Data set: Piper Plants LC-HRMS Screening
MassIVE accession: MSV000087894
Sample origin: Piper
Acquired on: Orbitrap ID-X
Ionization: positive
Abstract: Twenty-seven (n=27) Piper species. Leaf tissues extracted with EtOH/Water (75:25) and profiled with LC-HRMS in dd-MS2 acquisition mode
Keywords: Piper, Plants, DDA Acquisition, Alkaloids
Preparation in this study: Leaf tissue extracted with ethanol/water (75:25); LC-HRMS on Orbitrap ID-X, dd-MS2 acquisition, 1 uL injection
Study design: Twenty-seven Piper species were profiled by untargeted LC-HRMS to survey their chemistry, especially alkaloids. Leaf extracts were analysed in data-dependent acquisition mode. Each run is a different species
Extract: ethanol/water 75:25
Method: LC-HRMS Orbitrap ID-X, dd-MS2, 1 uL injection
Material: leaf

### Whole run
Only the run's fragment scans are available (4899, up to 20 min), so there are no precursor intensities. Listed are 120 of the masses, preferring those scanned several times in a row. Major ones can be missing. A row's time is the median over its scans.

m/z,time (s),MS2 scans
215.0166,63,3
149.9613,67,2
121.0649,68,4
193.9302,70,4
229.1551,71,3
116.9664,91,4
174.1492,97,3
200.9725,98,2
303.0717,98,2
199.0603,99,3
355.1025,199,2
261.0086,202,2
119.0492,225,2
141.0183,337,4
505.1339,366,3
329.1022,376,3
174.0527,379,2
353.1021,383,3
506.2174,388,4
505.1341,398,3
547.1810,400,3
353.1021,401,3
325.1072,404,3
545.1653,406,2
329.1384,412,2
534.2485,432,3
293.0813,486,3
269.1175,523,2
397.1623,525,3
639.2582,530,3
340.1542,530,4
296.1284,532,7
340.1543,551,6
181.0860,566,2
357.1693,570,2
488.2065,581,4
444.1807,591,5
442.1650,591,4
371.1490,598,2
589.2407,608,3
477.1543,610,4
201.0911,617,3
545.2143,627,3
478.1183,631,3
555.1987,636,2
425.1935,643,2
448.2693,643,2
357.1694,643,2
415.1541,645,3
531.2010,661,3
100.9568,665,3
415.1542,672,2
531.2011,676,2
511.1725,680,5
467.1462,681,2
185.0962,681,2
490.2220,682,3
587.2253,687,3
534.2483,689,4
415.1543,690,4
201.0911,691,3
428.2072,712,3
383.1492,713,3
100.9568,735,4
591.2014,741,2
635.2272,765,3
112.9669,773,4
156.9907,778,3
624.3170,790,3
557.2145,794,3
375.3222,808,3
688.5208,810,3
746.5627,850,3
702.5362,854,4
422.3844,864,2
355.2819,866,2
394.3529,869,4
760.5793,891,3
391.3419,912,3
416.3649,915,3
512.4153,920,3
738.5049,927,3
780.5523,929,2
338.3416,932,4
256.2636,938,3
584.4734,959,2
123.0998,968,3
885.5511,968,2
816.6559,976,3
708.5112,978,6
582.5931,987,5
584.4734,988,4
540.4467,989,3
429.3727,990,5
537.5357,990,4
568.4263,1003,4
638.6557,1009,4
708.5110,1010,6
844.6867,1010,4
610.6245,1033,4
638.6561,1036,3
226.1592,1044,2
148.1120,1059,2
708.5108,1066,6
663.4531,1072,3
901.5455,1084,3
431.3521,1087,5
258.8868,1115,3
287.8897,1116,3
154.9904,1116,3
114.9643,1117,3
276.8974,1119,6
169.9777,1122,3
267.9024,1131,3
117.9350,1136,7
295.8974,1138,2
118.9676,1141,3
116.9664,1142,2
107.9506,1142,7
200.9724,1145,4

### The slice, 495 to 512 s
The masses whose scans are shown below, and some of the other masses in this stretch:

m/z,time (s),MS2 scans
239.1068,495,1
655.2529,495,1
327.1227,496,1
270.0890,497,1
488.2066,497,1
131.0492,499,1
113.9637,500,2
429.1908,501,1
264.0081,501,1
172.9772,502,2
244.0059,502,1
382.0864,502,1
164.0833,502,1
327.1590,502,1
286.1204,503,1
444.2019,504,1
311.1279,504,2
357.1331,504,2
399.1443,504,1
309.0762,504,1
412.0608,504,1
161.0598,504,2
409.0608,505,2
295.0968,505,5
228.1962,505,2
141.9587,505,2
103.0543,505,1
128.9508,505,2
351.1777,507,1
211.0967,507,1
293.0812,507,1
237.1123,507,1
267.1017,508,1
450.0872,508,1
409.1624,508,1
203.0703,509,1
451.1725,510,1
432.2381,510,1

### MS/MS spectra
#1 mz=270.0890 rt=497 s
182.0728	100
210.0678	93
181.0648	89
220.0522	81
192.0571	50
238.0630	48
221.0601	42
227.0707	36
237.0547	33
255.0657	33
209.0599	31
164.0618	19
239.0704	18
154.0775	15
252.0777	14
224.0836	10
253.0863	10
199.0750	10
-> Neutral losses: H2O to 252.0777, CH4O to 238.0630, C2H4O2 to 210.0678. Formula candidates: C12H17NO4P+, score 0.83. If right, neutral C12H16NO4P, [M+H]+. Assuming C12H17NO4P+: fragment formulas: 252.0777 C12H15NO3P+, 238.0630 C11H13NO3P+. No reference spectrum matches.

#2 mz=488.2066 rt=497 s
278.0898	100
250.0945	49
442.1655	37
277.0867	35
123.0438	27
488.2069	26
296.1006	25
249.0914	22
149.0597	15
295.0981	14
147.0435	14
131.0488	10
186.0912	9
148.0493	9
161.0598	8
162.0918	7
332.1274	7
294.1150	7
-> By mass alone: 123.0438 C7H7O2+. Formula candidates: C21H34N3O8S+, score 0.36. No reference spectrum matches.

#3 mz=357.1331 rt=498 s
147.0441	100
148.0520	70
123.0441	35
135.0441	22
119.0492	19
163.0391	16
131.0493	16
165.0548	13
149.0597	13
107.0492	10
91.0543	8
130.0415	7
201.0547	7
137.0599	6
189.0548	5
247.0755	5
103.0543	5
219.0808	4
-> The ion is C20H21O6+. Confidence 0.99.
Assigned peaks:
- m/z 247.0755 C17H11O2+
- m/z 219.0808 C16H11O+ (C4H10O5 lost)
- m/z 201.0547 C12H9O3+ (C8H12O3 lost)
- m/z 189.0548 C11H9O3+ (C9H12O3 lost)
- m/z 165.0548 C9H9O3+ (C11H12O3 lost)
- m/z 163.0391 C9H7O3+ (C11H14O3 lost)
- m/z 149.0597 C9H9O2+
- m/z 148.0520 C9H8O2+•
- m/z 147.0441 C9H7O2+
- m/z 137.0599 C8H9O2+
- m/z 135.0441 C8H7O2+
- m/z 131.0493 C9H7O+
- m/z 123.0441 C7H7O2+
- m/z 119.0492 C8H7O+
- m/z 107.0492 C7H7O+
- m/z 103.0543 C8H7+
- m/z 91.0543 C7H7+

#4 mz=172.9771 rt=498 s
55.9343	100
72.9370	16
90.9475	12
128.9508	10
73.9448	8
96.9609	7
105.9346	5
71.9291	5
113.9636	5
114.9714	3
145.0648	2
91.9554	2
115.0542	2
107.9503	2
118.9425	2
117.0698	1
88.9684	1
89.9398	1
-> Likely inorganic or metal-containing ion. Confidence 0.80.

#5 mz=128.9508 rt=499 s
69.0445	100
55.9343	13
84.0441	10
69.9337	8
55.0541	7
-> Best ion formula, uncertain: C2H3Cl2O2+. The call may need more than this one scan. Much of the strong signal is not assigned to this ion.

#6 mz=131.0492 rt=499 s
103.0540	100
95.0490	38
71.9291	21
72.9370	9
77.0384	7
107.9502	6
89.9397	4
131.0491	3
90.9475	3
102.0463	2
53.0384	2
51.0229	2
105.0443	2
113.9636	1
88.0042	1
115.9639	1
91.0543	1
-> The ion is C9H7O+. Confidence 1.00.
Assigned peaks:
- m/z 131.0491 C9H7O+ precursor
- m/z 103.0540 C8H7+ (CO lost)
- m/z 77.0384 C6H5+ (C3H2O lost)

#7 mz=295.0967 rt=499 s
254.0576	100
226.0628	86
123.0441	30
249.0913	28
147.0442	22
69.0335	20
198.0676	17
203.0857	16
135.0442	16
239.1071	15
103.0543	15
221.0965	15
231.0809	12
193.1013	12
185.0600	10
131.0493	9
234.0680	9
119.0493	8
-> The ion is C18H15O4+. Confidence 1.00.
Assigned peaks:
- m/z 254.0576 C15H10O4+•
- m/z 249.0913 C17H13O2+ (CH2O2 lost)
- m/z 239.1071 C16H15O2+ (C2O2 lost)
- m/z 231.0809 C17H11O+ (CH2O2 + H2O lost)
- m/z 226.0628 C14H10O3+•
- m/z 221.0965 C16H13O+ (C2H2O3 lost)
- m/z 203.0857 C16H11+ (C2H4O4 lost)
- m/z 198.0676 C13H10O2+•
- m/z 193.1013 C15H13+ (C3H2O4 lost)
- m/z 185.0600 C12H9O2+ (C6H6O2 lost)
- m/z 147.0442 C9H7O2+ (C9H8O2 lost)
- m/z 135.0442 C8H7O2+ (C10H8O2 lost)
- m/z 131.0493 C9H7O+ (C9H8O3 lost)
- m/z 123.0441 C7H7O2+ (C11H8O2 lost)
- m/z 119.0493 C8H7O+ (C10H8O3 lost)
- m/z 103.0543 C8H7+ (C10H8O4 lost)
- m/z 69.0335 C4H5O+

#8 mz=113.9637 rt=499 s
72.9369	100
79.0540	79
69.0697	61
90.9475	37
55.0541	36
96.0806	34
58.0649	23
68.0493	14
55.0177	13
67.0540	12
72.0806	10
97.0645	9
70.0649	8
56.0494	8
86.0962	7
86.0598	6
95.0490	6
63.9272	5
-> No formula scored well. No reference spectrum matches.

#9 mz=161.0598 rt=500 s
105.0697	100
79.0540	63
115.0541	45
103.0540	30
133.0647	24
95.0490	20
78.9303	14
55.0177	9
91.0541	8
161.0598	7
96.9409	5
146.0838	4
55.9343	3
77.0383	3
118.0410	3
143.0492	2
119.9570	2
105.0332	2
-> The ion is C10H9O2+. Confidence 1.00.
Assigned peaks:
- m/z 161.0598 C10H9O2+ precursor
- m/z 133.0647 C9H9O+ (CO lost)
- m/z 115.0541 C9H7+ (CH2O2 lost)
- m/z 105.0697 C8H9+ (C2O2 lost)
- m/z 103.0540 C8H7+ (C2H2O2 lost)
- m/z 95.0490 C6H7O+ (C4H2O lost)
- m/z 91.0541 C7H7+ (C3H2O2 lost)
- m/z 79.0540 C6H7+ (C4H2O2 lost)
- m/z 55.0177 C3H3O+ (C7H6O lost)

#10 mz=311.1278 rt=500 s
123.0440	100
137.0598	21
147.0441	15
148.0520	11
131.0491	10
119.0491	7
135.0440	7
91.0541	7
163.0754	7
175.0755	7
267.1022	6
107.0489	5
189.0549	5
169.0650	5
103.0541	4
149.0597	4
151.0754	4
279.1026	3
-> The ion is C19H19O4+. Confidence 1.00.
Assigned peaks:
- m/z 267.1022 C17H15O3+ (C2H4O lost)
- m/z 189.0549 C11H9O3+ (C8H10O lost)
- m/z 175.0755 C11H11O2+ (C8H8O2 lost)
- m/z 169.0650 C12H9O+ (C7H10O3 lost)
- m/z 163.0754 C10H11O2+ (C9H8O2 lost)
- m/z 151.0754 C9H11O2+ (C10H8O2 lost)
- m/z 149.0597 C9H9O2+ (C10H10O2 lost)
- m/z 148.0520 C9H8O2+•
- m/z 147.0441 C9H7O2+ (C10H12O2 lost)
- m/z 137.0598 C8H9O2+ (C11H10O2 lost)
- m/z 135.0440 C8H7O2+ (C11H12O2 lost)
- m/z 131.0491 C9H7O+ (C10H12O3 lost)
- m/z 123.0440 C7H7O2+ (C12H12O2 lost)
- m/z 119.0491 C8H7O+ (C11H12O3 lost)
- m/z 107.0489 C7H7O+
- m/z 103.0541 C8H7+
- m/z 91.0541 C7H7+

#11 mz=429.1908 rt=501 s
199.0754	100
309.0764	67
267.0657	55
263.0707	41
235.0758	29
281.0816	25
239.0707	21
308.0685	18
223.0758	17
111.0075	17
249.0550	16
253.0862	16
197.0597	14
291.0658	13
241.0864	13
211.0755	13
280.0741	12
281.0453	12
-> Likely formula C24H28O7 ([M+H]+, ion C24H29O7+). Confidence 0.84.
Assigned peaks:
- m/z 267.0657 C16H11O4+ (C8H18O3 lost)
- m/z 253.0862 C16H13O3+ (C8H16O4 lost)
- m/z 241.0864 C15H13O3+ (C9H16O4 lost)
- m/z 239.0707 C15H11O3+ (C9H18O4 lost)
- m/z 235.0758 C16H11O2+ (C8H18O5 lost)
- m/z 223.0758 C15H11O2+
- m/z 211.0755 C14H11O2+
- m/z 199.0754 C13H11O2+
- m/z 197.0597 C13H9O2+
- m/z 111.0075 C5H3O3+

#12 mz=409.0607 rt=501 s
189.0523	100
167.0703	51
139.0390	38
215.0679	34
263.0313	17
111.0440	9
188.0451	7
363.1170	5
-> By mass alone: 167.0703 C9H11O3+, 139.0390 C7H7O3+, 111.0440 C6H7O2+. No formula scored well. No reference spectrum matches.

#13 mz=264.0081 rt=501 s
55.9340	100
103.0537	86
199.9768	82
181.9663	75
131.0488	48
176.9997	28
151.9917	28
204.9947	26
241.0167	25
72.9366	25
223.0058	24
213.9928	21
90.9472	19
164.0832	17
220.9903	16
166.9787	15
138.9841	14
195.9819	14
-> Probably not a sample metabolite as such: iron adduct ion, FeC11H12O4+. Confidence 0.87.

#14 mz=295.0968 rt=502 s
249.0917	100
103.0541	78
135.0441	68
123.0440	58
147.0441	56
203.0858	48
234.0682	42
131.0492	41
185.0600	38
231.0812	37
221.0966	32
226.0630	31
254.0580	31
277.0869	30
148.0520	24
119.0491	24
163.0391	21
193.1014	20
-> The ion is C18H15O4+. Confidence 1.00.
Assigned peaks:
- m/z 254.0580 C15H10O4+•
- m/z 249.0917 C17H13O2+ (CH2O2 lost)
- m/z 234.0682 C16H10O2+•
- m/z 226.0630 C14H10O3+•
- m/z 221.0966 C16H13O+ (C2H2O3 lost)
- m/z 203.0858 C16H11+ (C2H4O4 lost)
- m/z 193.1014 C15H13+ (C3H2O4 lost)
- m/z 185.0600 C12H9O2+ (C6H6O2 lost)
- m/z 163.0391 C9H7O3+ (C9H8O lost)
- m/z 148.0520 C9H8O2+•
- m/z 147.0441 C9H7O2+ (C9H8O2 lost)
- m/z 135.0441 C8H7O2+ (C10H8O2 lost)
- m/z 131.0492 C9H7O+ (C9H8O3 lost)
- m/z 123.0440 C7H7O2+ (C11H8O2 lost)
- m/z 119.0491 C8H7O+ (C10H8O3 lost)
- m/z 103.0541 C8H7+ (C10H8O4 lost)

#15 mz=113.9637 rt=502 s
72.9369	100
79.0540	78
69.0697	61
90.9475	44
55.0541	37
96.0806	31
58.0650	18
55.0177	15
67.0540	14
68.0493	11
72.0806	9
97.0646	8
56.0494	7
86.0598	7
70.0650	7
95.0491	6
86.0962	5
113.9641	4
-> No formula scored well. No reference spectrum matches.

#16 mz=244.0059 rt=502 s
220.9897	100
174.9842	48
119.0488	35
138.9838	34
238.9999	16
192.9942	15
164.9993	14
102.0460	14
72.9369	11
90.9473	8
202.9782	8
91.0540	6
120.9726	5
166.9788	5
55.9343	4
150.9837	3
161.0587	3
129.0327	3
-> Probably not a sample metabolite as such: iron adduct ion, FeC11H10NO2+. Confidence 0.72.

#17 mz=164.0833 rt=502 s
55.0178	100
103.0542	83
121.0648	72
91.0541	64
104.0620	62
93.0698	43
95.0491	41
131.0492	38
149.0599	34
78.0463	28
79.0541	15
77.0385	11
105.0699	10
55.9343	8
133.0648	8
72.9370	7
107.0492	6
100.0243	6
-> Neutral losses: C2H4O2 to 104.0620. By mass alone: 121.0648 C8H9O+, 107.0492 C7H7O+, 105.0699 C8H9+, 103.0542 C8H7+, 95.0491 C6H7O+, 93.0698 C7H9+, 91.0541 C7H7+, 79.0541 C6H7+, 77.0385 C6H5+, 55.0178 C3H3O+. No formula scored well. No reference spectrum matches. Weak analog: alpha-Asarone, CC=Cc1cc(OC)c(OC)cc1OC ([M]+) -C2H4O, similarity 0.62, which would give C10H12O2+.

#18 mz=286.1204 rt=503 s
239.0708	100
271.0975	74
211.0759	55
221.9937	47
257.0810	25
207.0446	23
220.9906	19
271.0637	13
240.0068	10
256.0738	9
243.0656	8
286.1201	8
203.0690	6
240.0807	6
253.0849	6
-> Formula candidates: C14H21ClNO3+, score 0.14. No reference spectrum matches.

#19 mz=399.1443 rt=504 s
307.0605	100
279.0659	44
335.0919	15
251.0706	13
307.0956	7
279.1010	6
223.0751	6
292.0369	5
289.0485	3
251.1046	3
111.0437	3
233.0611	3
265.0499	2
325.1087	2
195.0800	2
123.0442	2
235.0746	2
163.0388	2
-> Likely formula C22H22O7 ([M+H]+, ion C22H23O7+). Much of the strong signal is not assigned to this ion.

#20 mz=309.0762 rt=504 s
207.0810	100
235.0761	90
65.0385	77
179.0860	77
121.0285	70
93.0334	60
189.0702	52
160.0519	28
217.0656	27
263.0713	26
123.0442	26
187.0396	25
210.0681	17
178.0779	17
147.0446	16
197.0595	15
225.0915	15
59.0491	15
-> Likely formula C18H12O5 ([M+H]+, ion C18H13O5+). Confidence 0.84.
Assigned peaks:
- m/z 225.0915 C15H13O2+ (C3O3 lost)
- m/z 210.0681 C14H10O2+•
- m/z 207.0810 C15H11O+ (C3H2O4 lost)
- m/z 197.0595 C13H9O2+ (C5H4O3 lost)
- m/z 189.0702 C15H9+ (C3H4O5 lost)
- m/z 187.0396 C11H7O3+ (C7H6O2 lost)
- m/z 179.0860 C14H11+ (C4H2O5 lost)
- m/z 178.0779 C14H10+•
- m/z 160.0519 C10H8O2+•
- m/z 147.0446 C9H7O2+ (C9H6O3 lost)
- m/z 123.0442 C7H7O2+ (C11H6O3 lost)
- m/z 121.0285 C7H5O2+ (C11H8O3 lost)
- m/z 93.0334 C6H5O+
- m/z 65.0385 C5H5+

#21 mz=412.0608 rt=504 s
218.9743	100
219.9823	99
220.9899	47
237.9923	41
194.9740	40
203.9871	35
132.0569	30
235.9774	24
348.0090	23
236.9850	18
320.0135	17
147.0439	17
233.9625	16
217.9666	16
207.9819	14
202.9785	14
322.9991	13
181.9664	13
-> No formula scored well. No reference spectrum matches.

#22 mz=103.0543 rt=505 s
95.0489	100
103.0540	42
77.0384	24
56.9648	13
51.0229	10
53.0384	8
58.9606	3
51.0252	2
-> The ion is C8H7+. Much of the strong signal is not assigned to this ion.

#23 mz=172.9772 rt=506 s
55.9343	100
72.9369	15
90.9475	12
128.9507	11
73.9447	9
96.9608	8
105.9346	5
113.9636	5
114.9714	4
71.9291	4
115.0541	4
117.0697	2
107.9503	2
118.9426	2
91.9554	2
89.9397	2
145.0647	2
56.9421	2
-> Likely inorganic or metal-containing ion. Confidence 0.80.

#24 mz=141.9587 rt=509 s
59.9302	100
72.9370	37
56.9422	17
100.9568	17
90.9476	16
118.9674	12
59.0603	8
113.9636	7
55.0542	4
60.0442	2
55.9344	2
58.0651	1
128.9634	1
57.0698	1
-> Likely inorganic or metal-containing ion. Confidence 0.80.

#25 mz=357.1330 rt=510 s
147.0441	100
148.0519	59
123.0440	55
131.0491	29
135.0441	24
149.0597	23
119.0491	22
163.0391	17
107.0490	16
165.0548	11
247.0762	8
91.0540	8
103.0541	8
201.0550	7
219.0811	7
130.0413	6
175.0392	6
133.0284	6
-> The ion is C20H21O6+. Confidence 0.99.
Assigned peaks:
- m/z 219.0811 C16H11O+ (C4H10O5 lost)
- m/z 201.0550 C12H9O3+ (C8H12O3 lost)
- m/z 175.0392 C10H7O3+ (C10H14O3 lost)
- m/z 165.0548 C9H9O3+ (C11H12O3 lost)
- m/z 163.0391 C9H7O3+ (C11H14O3 lost)
- m/z 149.0597 C9H9O2+
- m/z 148.0519 C9H8O2+•
- m/z 147.0441 C9H7O2+
- m/z 135.0441 C8H7O2+
- m/z 133.0284 C8H5O2+
- m/z 131.0491 C9H7O+
- m/z 123.0440 C7H7O2+
- m/z 119.0491 C8H7O+
- m/z 107.0490 C7H7O+
- m/z 103.0541 C8H7+
- m/z 91.0540 C7H7+

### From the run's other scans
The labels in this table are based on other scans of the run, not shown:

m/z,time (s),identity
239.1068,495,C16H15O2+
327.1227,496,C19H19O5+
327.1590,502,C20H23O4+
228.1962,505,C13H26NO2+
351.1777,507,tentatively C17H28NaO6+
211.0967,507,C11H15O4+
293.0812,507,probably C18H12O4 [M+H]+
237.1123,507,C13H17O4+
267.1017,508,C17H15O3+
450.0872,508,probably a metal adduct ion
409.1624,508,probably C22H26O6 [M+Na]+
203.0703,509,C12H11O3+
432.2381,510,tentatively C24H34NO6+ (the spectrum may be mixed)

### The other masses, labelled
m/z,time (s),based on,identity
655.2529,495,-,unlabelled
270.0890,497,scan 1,unlabelled
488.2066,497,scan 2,unlabelled
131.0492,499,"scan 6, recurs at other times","C9H7O+ (perhaps background, or a peak's tail)"
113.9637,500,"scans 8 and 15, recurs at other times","unlabelled (perhaps background, or a peak's tail)"
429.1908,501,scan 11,probably C24H28O7 [M+H]+
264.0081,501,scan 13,probably an iron adduct ion
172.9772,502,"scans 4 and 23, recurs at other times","probably an inorganic or metal-containing ion (perhaps background, or a peak's tail)"
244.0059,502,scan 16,probably an iron adduct ion
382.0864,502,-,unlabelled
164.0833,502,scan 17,unlabelled
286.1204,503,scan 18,unlabelled
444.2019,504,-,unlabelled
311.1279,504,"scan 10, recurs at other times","C19H19O4+ (perhaps background, or a peak's tail)"
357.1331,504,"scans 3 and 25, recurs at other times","C20H21O6+ (perhaps background, or a peak's tail)"
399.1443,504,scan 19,probably C22H22O7 [M+H]+ (the spectrum may be mixed)
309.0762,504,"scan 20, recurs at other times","probably C18H12O5 [M+H]+ (perhaps background, or a peak's tail)"
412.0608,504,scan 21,unlabelled
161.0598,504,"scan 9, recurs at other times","C10H9O2+ (perhaps background, or a peak's tail)"
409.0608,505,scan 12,unlabelled
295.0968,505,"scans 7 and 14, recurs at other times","C18H15O4+ (perhaps background, or a peak's tail)"
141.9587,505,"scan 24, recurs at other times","probably an inorganic or metal-containing ion (perhaps background, or a peak's tail)"
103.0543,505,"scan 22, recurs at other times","probably C8H7+ (the spectrum may be mixed) (perhaps background, or a peak's tail)"
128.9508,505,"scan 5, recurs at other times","tentatively C2H3Cl2O2+ (the spectrum may be mixed) (perhaps background, or a peak's tail)"
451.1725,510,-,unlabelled